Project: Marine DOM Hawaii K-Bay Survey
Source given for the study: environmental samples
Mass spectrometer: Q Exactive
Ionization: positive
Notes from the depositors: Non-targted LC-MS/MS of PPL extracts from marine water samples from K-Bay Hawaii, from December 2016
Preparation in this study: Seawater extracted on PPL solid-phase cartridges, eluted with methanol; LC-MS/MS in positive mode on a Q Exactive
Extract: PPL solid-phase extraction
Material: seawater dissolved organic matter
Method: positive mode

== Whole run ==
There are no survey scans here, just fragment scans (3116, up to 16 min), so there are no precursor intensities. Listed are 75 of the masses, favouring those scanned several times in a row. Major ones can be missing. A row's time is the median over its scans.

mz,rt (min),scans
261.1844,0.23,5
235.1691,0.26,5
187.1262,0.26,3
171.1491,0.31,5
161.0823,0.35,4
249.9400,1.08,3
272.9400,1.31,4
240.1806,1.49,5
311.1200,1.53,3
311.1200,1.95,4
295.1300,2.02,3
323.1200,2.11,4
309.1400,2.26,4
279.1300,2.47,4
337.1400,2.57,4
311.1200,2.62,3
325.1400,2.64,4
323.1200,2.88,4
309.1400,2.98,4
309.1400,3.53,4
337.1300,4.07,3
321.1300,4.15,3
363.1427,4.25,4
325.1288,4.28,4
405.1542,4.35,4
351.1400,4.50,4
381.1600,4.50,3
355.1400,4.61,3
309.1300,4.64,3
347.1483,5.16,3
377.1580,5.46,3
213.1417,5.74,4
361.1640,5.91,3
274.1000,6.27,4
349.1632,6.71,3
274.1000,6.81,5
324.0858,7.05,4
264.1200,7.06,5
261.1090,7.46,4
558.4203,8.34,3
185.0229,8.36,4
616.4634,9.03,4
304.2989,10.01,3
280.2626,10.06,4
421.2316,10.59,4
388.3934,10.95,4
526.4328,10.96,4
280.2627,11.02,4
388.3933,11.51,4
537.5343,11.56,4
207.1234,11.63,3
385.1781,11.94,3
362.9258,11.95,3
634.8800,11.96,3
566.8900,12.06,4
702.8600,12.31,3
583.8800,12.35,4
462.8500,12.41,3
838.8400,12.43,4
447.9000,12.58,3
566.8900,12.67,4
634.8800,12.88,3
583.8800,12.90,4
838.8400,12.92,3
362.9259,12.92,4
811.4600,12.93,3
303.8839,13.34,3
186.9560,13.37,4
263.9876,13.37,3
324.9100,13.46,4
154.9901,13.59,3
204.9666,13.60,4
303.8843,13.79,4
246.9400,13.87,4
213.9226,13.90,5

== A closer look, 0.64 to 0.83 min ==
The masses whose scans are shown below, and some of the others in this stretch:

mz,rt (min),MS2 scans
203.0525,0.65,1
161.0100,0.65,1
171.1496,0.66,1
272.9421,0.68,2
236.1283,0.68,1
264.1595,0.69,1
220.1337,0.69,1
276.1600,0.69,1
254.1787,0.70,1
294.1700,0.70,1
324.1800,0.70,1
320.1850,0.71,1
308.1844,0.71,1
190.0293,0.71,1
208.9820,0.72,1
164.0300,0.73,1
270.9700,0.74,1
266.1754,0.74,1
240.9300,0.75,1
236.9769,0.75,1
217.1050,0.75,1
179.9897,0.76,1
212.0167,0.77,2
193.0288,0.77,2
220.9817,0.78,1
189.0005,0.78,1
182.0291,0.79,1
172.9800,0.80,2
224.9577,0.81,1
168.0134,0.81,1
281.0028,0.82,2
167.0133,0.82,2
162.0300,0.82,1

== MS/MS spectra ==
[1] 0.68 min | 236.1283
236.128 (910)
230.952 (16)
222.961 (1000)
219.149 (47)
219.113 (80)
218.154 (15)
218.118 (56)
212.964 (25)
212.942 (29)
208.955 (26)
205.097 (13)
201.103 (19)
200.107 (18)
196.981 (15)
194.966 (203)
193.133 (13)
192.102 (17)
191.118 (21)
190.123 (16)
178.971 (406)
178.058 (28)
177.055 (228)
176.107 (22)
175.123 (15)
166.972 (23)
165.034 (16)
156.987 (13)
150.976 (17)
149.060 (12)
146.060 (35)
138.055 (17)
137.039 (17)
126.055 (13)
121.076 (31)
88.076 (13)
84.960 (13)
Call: Best ion formula, uncertain: C13H18NO3+. A better scan would help confirm this.

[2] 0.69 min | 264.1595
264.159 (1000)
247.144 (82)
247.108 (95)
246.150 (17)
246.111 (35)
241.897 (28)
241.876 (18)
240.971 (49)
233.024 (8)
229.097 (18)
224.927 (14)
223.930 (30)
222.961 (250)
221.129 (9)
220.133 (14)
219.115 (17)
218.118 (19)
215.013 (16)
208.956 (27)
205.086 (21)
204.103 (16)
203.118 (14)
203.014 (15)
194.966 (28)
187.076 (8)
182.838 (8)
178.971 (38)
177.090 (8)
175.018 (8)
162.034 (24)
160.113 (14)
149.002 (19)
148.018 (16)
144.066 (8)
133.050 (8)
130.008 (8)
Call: Composition C15H22NO3+; not identified further. A better scan would help confirm this.

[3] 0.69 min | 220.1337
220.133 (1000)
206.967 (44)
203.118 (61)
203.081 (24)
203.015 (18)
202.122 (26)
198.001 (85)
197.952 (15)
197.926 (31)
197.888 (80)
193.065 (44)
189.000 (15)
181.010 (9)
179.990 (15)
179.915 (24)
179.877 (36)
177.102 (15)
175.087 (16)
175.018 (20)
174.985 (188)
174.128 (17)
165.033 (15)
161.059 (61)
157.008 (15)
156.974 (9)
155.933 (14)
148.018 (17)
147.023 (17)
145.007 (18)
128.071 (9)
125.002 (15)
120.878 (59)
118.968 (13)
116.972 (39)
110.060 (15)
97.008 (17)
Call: Best ion formula, uncertain: C13H18NO2+. A better scan would help confirm this.

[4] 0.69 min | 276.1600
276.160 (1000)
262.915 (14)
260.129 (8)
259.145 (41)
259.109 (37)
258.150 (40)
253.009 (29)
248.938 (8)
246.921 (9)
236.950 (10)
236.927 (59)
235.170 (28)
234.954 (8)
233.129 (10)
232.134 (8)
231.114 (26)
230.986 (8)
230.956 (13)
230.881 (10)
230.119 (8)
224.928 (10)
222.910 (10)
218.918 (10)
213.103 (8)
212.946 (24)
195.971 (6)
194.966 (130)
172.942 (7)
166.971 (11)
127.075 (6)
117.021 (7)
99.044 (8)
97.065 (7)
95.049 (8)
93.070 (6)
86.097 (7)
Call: Neutral losses: H2O to 258.150. Fragments with one fitting formula: 97.065 C6H9O+, 86.097 C5H12N+. No formula scored well. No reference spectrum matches.

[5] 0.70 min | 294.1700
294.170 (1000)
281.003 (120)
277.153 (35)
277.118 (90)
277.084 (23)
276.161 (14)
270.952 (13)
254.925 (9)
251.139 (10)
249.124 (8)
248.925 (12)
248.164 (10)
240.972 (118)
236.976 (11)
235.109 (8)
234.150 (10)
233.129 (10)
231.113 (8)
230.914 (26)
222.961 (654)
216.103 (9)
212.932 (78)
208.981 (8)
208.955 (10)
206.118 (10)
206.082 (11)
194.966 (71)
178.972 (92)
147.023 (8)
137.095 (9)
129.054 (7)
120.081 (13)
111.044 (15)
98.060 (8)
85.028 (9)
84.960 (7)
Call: Best ion formula, uncertain: C16H24NO4+. The call may need more than this one scan.

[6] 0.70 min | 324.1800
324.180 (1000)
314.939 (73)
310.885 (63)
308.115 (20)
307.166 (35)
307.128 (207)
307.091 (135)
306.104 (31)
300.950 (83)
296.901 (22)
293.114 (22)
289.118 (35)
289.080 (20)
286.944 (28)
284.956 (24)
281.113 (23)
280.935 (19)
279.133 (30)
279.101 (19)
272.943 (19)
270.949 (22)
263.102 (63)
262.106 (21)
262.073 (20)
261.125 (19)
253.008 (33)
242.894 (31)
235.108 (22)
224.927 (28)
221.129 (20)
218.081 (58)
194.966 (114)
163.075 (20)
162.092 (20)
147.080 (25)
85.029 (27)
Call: Fragments with one fitting formula: 85.029 C4H5O2+. No formula scored well. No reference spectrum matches.

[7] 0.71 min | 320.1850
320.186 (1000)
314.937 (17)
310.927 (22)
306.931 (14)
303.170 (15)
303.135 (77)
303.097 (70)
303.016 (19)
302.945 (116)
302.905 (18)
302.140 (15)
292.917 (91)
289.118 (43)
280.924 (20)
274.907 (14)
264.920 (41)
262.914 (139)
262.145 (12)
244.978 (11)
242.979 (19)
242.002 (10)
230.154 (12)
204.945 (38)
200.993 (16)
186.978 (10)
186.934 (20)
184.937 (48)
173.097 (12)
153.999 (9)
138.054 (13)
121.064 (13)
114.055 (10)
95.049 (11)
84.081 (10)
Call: Best ion formula, uncertain: C18H26NO4+. A better scan would help confirm this.

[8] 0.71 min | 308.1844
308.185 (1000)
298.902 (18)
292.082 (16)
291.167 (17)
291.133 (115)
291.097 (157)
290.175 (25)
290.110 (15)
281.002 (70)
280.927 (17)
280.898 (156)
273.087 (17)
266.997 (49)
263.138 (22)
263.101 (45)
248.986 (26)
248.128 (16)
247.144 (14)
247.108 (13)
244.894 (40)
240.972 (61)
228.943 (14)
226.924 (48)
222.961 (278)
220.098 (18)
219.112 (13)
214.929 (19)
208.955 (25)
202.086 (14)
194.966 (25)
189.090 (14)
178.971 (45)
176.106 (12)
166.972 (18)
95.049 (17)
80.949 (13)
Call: Likely metal adduct ion. A better scan would help confirm this.

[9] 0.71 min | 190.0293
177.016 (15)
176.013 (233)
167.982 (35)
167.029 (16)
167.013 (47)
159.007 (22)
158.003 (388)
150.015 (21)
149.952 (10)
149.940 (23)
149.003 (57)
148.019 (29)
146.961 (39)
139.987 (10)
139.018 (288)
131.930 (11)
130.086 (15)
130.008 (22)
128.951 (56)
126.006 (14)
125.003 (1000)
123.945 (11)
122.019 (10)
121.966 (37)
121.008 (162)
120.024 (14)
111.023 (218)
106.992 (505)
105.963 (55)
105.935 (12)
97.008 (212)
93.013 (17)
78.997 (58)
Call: Likely inorganic or metal-containing ion. A better scan would help confirm this.

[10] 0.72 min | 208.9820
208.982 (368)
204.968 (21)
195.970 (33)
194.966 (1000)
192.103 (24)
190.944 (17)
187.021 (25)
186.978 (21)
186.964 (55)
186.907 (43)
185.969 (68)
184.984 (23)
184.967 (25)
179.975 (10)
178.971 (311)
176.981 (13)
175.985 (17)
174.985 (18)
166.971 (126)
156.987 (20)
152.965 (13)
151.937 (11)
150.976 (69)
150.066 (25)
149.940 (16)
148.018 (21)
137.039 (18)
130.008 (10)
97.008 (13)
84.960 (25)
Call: Likely inorganic or metal-containing ion.

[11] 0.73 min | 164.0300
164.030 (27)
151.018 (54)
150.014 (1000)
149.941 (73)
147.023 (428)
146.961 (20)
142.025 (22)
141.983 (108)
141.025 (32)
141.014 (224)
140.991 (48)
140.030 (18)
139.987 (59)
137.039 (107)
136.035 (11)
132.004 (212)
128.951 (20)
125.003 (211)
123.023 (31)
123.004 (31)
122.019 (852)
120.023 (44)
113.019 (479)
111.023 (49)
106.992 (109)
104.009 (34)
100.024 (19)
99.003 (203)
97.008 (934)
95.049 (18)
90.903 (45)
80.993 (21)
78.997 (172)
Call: Neutral losses: CH4O to 132.004, C2H2O to 122.019. No formula scored well. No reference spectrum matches.

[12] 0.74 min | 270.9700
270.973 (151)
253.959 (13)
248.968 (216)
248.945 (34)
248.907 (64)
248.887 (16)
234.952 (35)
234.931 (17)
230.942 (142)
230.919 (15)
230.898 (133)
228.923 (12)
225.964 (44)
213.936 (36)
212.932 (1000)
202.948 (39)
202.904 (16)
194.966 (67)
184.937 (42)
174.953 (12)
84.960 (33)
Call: Likely inorganic or metal-containing ion.

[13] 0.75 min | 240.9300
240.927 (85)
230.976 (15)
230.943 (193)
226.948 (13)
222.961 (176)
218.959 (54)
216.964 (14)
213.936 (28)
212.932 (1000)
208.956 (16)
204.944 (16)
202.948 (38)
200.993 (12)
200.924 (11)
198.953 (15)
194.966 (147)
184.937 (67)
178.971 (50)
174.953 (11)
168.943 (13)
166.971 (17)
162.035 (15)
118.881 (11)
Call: Likely inorganic or metal-containing ion.

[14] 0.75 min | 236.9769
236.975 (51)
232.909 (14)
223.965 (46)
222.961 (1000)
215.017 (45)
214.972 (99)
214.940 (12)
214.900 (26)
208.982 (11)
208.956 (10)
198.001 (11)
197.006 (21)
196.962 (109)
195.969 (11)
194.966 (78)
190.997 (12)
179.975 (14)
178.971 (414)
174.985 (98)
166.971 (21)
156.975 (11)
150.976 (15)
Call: Likely inorganic or metal-containing ion.

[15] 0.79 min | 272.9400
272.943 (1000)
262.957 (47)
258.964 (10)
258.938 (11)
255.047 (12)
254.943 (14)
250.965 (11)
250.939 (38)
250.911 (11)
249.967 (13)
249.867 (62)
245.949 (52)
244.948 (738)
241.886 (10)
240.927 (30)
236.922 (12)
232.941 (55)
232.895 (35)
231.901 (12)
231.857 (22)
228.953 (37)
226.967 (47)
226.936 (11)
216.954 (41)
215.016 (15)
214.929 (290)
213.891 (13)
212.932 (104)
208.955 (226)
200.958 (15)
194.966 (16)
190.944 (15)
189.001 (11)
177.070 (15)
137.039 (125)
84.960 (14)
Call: Likely inorganic or metal-containing ion.

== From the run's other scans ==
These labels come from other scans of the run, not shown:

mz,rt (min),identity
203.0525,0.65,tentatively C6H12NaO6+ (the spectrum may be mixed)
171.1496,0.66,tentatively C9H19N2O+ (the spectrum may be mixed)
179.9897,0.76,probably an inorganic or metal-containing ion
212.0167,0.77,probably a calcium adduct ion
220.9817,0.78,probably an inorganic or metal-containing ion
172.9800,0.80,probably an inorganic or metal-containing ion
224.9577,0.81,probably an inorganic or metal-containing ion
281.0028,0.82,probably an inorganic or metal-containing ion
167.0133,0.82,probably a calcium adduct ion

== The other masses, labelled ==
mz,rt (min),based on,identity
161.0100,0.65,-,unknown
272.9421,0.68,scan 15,probably an inorganic or metal-containing ion
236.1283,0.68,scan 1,tentatively C13H18NO3+
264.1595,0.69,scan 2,probably C15H22NO3+
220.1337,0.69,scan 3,tentatively C13H18NO2+
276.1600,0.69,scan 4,unknown
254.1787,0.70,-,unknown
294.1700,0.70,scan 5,tentatively C16H24NO4+
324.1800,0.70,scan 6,unknown
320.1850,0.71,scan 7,tentatively C18H26NO4+
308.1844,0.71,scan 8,probably a metal adduct ion
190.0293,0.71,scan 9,probably an inorganic or metal-containing ion
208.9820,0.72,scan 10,probably an inorganic or metal-containing ion
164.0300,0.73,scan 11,unknown
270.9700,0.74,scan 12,probably an inorganic or metal-containing ion
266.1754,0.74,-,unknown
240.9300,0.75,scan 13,probably an inorganic or metal-containing ion
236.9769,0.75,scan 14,probably an inorganic or metal-containing ion
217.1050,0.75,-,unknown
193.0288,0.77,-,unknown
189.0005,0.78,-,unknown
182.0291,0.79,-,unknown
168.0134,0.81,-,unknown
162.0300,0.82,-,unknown